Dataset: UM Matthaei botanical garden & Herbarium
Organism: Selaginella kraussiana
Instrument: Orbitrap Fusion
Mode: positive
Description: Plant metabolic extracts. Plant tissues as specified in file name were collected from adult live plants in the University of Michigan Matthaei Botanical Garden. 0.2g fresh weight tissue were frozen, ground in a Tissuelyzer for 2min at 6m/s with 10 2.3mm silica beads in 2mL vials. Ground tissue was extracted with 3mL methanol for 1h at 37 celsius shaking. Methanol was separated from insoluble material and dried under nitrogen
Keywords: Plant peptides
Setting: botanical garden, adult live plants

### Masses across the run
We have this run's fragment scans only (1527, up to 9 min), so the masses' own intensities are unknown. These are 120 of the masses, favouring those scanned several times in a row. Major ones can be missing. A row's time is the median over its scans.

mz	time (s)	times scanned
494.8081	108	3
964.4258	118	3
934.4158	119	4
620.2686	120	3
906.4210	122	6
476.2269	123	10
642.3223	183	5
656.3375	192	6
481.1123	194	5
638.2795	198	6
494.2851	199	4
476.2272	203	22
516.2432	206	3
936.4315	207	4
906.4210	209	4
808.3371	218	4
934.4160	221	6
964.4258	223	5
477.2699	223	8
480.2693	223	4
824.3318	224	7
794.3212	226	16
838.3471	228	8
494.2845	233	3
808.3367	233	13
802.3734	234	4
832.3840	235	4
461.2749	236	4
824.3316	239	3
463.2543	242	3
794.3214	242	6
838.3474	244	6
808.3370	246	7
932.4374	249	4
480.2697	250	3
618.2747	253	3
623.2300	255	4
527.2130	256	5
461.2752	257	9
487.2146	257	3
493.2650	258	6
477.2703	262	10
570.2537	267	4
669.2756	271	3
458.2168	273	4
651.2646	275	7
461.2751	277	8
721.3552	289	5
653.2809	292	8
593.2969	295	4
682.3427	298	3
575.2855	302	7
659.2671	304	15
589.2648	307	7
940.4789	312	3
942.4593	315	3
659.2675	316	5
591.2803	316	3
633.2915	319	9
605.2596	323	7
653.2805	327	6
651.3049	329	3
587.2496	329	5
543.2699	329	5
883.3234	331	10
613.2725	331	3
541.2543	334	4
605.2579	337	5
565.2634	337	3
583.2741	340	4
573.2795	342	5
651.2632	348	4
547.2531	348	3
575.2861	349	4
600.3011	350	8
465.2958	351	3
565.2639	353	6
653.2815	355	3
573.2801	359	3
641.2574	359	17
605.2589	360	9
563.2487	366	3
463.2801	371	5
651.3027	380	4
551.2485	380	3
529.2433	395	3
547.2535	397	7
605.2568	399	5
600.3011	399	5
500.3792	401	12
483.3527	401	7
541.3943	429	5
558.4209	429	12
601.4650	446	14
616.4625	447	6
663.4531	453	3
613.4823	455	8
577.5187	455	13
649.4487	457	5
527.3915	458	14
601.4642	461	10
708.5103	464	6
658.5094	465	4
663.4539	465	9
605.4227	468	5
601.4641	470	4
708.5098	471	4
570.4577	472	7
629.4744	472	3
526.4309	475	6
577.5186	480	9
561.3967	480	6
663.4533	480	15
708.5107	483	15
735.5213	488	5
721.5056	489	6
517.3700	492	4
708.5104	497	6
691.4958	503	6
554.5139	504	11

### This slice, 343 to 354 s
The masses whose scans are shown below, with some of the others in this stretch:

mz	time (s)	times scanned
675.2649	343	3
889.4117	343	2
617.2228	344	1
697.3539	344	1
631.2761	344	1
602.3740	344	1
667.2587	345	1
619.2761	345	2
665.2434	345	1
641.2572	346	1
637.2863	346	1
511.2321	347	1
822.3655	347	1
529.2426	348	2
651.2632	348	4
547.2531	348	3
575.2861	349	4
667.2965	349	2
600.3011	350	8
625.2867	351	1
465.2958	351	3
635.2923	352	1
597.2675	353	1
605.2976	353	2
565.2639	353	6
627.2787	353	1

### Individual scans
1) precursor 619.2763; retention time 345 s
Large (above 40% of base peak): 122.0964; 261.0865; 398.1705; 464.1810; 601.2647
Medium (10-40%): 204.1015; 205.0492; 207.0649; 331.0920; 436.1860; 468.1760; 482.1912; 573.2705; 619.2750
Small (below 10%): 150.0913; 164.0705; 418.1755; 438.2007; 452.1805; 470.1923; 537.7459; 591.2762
Ion C33H39N4O8+, likely [M+H]+ of C33H38N4O8; structure open. Estimated probability 0.73.
Annotated peaks:
619.2750 C33H39N4O8+ (precursor)
601.2647 C33H37N4O7+ loss of H2O
573.2705 C32H37N4O6+ loss of CH2O2
482.1912 C25H28N3O7+
470.1923 C24H28N3O7+
468.1760 C24H26N3O7+
464.1810 C25H26N3O6+
452.1805 C24H26N3O6+
436.1860 C24H26N3O5+
418.1755 C24H24N3O4+
398.1705 C21H24N3O5+
331.0920 C16H15N2O6+
261.0865 C13H13N2O4+
207.0649 C11H11O4+
205.0492 C11H9O4+
204.1015 C12H14NO2+
164.0705 C9H10NO2+
150.0913 C9H12NO+
122.0964 C8H12N+

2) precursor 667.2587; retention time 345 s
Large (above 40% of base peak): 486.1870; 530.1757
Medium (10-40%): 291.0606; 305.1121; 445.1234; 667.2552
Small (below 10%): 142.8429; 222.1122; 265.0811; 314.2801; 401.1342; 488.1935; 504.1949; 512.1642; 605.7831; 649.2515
Tentative composition C32H43O15+. This ion alone may not settle the call.

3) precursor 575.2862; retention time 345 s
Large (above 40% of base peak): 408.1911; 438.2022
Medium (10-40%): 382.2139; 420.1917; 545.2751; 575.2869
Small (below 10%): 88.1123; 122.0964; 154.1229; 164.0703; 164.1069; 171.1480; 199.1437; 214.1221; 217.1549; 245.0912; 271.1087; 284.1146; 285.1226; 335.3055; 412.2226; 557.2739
Tentative composition C32H39N4O6+. Estimated probability 0.63.
Annotated peaks:
575.2869 C32H39N4O6+ (precursor)
557.2739 C32H37N4O5+ loss of H2O
545.2751 C31H37N4O5+ loss of CH2O
438.2022 C24H28N3O5+
420.1917 C24H26N3O4+
412.2226 C23H30N3O4+
408.1911 C23H26N3O4+
382.2139 C22H28N3O3+
285.1226 C16H17N2O3+
245.0912 C13H13N2O3+
217.1549 C10H21N2O3+

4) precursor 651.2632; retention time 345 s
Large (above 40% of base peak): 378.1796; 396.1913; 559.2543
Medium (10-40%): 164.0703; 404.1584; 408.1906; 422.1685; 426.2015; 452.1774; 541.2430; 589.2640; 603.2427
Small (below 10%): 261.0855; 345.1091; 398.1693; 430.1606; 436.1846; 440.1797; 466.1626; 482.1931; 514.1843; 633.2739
Tentative composition C30H44NaO14+. This ion alone may not settle the call. Estimated probability 0.68.
Annotated peaks:
603.2427 C29H40NaO12+ loss of CH4O2
589.2640 C29H42NaO11+ loss of CH2O3
541.2430 C28H38NaO9+
426.2015 C23H31NaO6+•
408.1906 C23H29NaO5+•
396.1913 C22H29NaO5+•
378.1796 C22H27NaO4+•

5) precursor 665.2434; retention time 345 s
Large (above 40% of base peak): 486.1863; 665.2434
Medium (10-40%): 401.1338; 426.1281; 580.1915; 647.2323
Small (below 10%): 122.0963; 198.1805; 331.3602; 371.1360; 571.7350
Ion formula C32H41O15+; adduct and structure open. A better scan would help confirm this.

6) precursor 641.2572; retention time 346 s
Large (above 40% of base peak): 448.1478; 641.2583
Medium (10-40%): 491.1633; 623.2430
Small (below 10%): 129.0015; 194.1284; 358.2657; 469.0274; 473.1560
Ion C32H42NaO12+, likely [M+Na]+ of C32H42O12; structure open. A better scan would help confirm this. Estimated probability 0.92.
Annotated peaks:
641.2583 C32H42NaO12+ (precursor)
448.1478 C24H25NaO7+•

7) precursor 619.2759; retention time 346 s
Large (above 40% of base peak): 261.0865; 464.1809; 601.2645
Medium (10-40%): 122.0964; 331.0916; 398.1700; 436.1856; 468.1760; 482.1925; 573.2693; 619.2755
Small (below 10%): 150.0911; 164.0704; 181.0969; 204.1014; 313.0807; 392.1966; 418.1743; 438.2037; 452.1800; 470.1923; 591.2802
Ion C33H39N4O8+, likely [M+H]+ of C33H38N4O8; structure open. Estimated probability 0.71.
Annotated peaks:
619.2755 C33H39N4O8+ (precursor)
601.2645 C33H37N4O7+ loss of H2O
573.2693 C32H37N4O6+ loss of CH2O2
482.1925 C25H28N3O7+
468.1760 C24H26N3O7+
464.1809 C25H26N3O6+
436.1856 C24H26N3O5+
398.1700 C21H24N3O5+
331.0916 C16H15N2O6+
261.0865 C13H13N2O4+
204.1014 C12H14NO2+
122.0964 C8H12N+

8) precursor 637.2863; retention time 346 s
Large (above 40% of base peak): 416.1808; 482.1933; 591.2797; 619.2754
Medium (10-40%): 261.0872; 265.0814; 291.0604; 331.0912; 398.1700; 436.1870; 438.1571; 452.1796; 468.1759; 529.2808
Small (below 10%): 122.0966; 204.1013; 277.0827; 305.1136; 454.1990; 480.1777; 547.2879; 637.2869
Tentative composition C33H41N4O9+. This ion alone may not settle the call. Estimated probability 0.73.
Annotated peaks:
637.2869 C33H41N4O9+ (precursor)
619.2754 C33H39N4O8+ loss of H2O
591.2797 C32H39N4O7+ loss of CH2O2
482.1933 C25H28N3O7+
480.1777 C25H26N3O7+
468.1759 C24H26N3O7+
452.1796 C21H28N2O9+•
438.1571 C24H24NO7+
436.1870 C24H26N3O5+
416.1808 C21H26N3O6+
398.1700 C21H24N3O5+
331.0912 C16H15N2O6+
305.1136 C15H17N2O5+
291.0604 C13H11N2O6+
277.0827 C13H13N2O5+
265.0814 C12H13N2O5+
261.0872 C13H13N2O4+
204.1013 C12H14NO2+
122.0966 C8H12N+

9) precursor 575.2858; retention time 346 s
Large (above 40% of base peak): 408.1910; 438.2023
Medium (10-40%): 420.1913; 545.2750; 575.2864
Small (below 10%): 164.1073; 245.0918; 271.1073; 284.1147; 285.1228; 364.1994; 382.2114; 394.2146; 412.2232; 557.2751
Tentative composition C32H39N4O6+. Estimated probability 0.63.
Annotated peaks:
575.2864 C32H39N4O6+ (precursor)
557.2751 C32H37N4O5+ loss of H2O
545.2750 C31H37N4O5+ loss of CH2O
438.2023 C24H28N3O5+
420.1913 C24H26N3O4+
408.1910 C23H26N3O4+
382.2114 C22H28N3O3+
285.1228 C16H17N2O3+

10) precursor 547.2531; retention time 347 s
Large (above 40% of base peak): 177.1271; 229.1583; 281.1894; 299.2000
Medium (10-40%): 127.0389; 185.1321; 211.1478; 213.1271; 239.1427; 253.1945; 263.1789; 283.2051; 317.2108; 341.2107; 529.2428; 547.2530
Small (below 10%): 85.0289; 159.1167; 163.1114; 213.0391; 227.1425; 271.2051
Tentative composition C29H39O10+. Estimated probability 0.79.
Annotated peaks:
547.2530 C29H39O10+ (precursor)
529.2428 C29H37O9+ loss of H2O
341.2107 C22H29O3+
317.2108 C20H29O3+
299.2000 C20H27O2+
283.2051 C20H27O+
281.1894 C20H25O+
271.2051 C19H27O+
263.1789 C20H23+
253.1945 C19H25+
239.1427 C17H19O+
229.1583 C16H21O+
227.1425 C16H19O+
213.1271 C15H17O+
213.0391 C9H9O6+
211.1478 C16H19+
185.1321 C14H17+
177.1271 C12H17O+
163.1114 C11H15O+
159.1167 C12H15+
127.0389 C6H7O3+
85.0289 C4H5O2+

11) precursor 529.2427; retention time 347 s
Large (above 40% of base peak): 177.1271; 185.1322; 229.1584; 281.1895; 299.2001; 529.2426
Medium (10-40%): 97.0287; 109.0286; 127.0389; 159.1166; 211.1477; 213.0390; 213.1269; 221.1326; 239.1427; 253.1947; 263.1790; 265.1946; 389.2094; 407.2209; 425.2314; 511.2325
Tentative composition C29H37O9+. Estimated probability 0.79.
Annotated peaks:
529.2426 C29H37O9+ (precursor)
511.2325 C29H35O8+ loss of H2O
425.2314 C26H33O5+
407.2209 C26H31O4+
299.2001 C20H27O2+
281.1895 C20H25O+
265.1946 C20H25+
263.1790 C20H23+
253.1947 C19H25+
239.1427 C17H19O+
229.1584 C16H21O+
221.1326 C17H17+
213.1269 C15H17O+
213.0390 C9H9O6+
211.1477 C16H19+
185.1322 C14H17+
177.1271 C12H17O+
159.1166 C12H15+
127.0389 C6H7O3+
109.0286 C6H5O2+
97.0287 C5H5O2+

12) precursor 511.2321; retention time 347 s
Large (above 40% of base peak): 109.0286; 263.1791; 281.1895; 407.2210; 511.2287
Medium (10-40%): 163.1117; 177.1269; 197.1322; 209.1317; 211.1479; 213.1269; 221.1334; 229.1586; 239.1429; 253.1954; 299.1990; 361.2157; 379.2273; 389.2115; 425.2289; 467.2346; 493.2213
Mass differences fit H2O to 493.2213. Low-mass fragments fit 109.0286 C6H5O2+. Formula candidates: C23H36N4O7P+, score 0.09. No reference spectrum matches.

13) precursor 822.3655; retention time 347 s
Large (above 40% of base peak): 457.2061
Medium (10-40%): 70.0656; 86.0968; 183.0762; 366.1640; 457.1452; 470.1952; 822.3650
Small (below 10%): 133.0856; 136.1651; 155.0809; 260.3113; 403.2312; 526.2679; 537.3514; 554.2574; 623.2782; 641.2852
Low-mass fragments fit 86.0968 C5H12N+, 70.0656 C4H8N+. Often a marker: 86.0968 (leucine or isoleucine immonium), 70.0656 (proline immonium); isomers are possible. Formula: undetermined. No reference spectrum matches.

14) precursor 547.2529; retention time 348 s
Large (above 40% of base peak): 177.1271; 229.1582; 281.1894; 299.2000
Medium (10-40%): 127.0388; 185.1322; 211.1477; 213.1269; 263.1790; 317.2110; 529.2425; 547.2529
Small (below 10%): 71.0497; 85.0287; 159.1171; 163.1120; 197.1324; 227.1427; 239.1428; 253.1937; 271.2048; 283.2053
Tentative composition C29H39O10+. Estimated probability 0.79.
Annotated peaks:
547.2529 C29H39O10+ (precursor)
529.2425 C29H37O9+ loss of H2O
317.2110 C20H29O3+
299.2000 C20H27O2+
283.2053 C20H27O+
281.1894 C20H25O+
271.2048 C19H27O+
263.1790 C20H23+
239.1428 C17H19O+
229.1582 C16H21O+
227.1427 C16H19O+
213.1269 C15H17O+
211.1477 C16H19+
197.1324 C15H17+
185.1322 C14H17+
177.1271 C12H17O+
163.1120 C11H15O+
159.1171 C12H15+
127.0388 C6H7O3+
85.0287 C4H5O2+
71.0497 C4H7O+

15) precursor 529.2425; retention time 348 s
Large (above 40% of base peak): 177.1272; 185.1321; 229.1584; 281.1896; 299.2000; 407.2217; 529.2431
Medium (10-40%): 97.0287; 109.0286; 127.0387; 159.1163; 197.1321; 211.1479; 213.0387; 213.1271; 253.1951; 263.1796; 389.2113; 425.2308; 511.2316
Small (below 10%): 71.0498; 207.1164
Tentative composition C29H37O9+. Estimated probability 0.79.
Annotated peaks:
529.2431 C29H37O9+ (precursor)
511.2316 C29H35O8+ loss of H2O
425.2308 C26H33O5+
407.2217 C26H31O4+
389.2113 C26H29O3+
299.2000 C20H27O2+
281.1896 C20H25O+
263.1796 C20H23+
253.1951 C19H25+
229.1584 C16H21O+
213.1271 C15H17O+
213.0387 C9H9O6+
211.1479 C16H19+
207.1164 C16H15+
197.1321 C15H17+
185.1321 C14H17+
177.1272 C12H17O+
159.1163 C12H15+
127.0387 C6H7O3+
109.0286 C6H5O2+
97.0287 C5H5O2+
71.0498 C4H7O+

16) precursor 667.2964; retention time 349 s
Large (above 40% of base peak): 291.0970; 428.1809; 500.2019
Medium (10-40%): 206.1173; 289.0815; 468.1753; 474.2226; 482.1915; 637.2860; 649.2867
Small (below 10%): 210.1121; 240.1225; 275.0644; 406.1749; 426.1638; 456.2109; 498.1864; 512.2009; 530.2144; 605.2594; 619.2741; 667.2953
Tentative composition C31H48NaO14+. A better scan would help confirm this. Estimated probability 0.68.
Annotated peaks:
667.2953 C31H48NaO14+ (precursor)
649.2867 C31H46NaO13+ loss of H2O
637.2860 C30H46NaO13+ loss of CH2O
619.2741 C30H44NaO12+ loss of CH4O2
474.2226 C24H35NaO8+•
428.1809 C22H29NaO7+•

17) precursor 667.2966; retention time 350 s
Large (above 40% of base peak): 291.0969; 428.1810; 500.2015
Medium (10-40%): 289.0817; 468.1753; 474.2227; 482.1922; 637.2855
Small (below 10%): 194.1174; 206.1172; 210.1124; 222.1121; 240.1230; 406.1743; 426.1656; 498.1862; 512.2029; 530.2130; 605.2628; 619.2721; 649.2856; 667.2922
Tentative composition C31H48NaO14+. A better scan would help confirm this. Estimated probability 0.64.
Annotated peaks:
667.2922 C31H48NaO14+ (precursor)
649.2856 C31H46NaO13+ loss of H2O
637.2855 C30H46NaO13+ loss of CH2O
619.2721 C30H44NaO12+ loss of CH4O2
474.2227 C24H35NaO8+•
428.1810 C22H29NaO7+•

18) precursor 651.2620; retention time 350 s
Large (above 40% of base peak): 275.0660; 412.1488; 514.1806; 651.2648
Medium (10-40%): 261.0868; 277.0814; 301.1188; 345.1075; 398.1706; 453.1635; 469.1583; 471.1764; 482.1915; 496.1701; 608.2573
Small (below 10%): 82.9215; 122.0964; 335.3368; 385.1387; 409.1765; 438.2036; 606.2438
Tentative composition C30H44NaO14+. This ion alone may not settle the call.

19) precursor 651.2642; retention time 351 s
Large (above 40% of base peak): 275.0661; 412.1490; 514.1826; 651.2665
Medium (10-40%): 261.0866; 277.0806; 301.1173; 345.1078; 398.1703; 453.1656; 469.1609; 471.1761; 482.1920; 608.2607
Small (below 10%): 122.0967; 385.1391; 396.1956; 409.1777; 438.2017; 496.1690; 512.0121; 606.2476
Mass differences fit HNCO to 608.2607. Low-mass fragments fit 122.0967 C8H12N+. Formula: undetermined. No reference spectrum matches.

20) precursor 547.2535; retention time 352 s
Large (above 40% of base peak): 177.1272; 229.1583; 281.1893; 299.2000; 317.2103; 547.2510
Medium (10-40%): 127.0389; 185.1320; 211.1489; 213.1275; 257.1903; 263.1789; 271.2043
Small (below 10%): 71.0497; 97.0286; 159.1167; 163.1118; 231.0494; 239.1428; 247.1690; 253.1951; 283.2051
Tentative composition C29H39O10+. Estimated probability 0.79.
Annotated peaks:
547.2510 C29H39O10+ (precursor)
317.2103 C20H29O3+
299.2000 C20H27O2+
283.2051 C20H27O+
281.1893 C20H25O+
263.1789 C20H23+
257.1903 C18H25O+
253.1951 C19H25+
247.1690 C16H23O2+
239.1428 C17H19O+
231.0494 C9H11O7+
229.1583 C16H21O+
213.1275 C15H17O+
211.1489 C16H19+
185.1320 C14H17+
177.1272 C12H17O+
163.1118 C11H15O+
159.1167 C12H15+
127.0389 C6H7O3+
97.0286 C5H5O2+
71.0497 C4H7O+

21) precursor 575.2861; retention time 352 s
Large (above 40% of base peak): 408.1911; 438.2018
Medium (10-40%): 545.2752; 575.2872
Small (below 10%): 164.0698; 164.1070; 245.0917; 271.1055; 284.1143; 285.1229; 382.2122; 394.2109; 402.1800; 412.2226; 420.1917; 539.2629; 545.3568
Tentative composition C32H39N4O6+. Estimated probability 0.63.
Annotated peaks:
575.2872 C32H39N4O6+ (precursor)
545.2752 C31H37N4O5+ loss of CH2O
438.2018 C24H28N3O5+
420.1917 C24H26N3O4+
412.2226 C23H30N3O4+
408.1911 C23H26N3O4+
382.2122 C22H28N3O3+
285.1229 C16H17N2O3+
245.0917 C13H13N2O3+
164.1070 C10H14NO+

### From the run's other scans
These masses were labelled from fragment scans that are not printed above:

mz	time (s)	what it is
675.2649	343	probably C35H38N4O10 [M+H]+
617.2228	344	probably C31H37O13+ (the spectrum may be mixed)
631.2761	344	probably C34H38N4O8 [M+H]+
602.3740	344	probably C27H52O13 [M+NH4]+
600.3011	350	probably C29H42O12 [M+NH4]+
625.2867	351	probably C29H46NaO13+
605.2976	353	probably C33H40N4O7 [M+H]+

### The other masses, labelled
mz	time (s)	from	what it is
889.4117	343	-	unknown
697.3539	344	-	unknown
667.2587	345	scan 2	tentatively C32H43O15+
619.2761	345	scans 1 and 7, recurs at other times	probably C33H38N4O8 [M+H]+ (perhaps background, or a peak's tail)
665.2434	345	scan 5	probably C32H41O15+
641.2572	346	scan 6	probably C32H42O12 [M+Na]+
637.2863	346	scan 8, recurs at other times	tentatively C33H41N4O9+ (perhaps background, or a peak's tail)
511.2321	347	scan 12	unknown
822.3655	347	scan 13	unknown
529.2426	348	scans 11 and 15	tentatively C29H37O9+
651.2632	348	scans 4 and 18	tentatively C30H44NaO14+
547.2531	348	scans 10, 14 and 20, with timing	probably [M+H-2H2O]+ of the molecule that gives 600.3011 (C29H42O12)
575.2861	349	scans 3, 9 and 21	tentatively C32H39N4O6+
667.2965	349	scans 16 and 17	tentatively C31H48NaO14+
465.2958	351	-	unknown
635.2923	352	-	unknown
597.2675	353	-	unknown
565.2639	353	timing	probably [M+H-H2O]+ of the molecule that gives 600.3011 (C29H42O12)
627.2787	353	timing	probably [M+Na]+ of the molecule that gives 605.2976 (C33H40N4O7)

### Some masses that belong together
- At 350 s, 3 masses probably come from one molecule, C29H42O12: 600.3011 [M+NH4]+, 565.2639 [M+H-H2O]+ and 547.2531 [M+H-2H2O]+.
- At 353 s, 2 masses probably come from one molecule, C33H40N4O7: 605.2976 [M+H]+ and 627.2787 [M+Na]+.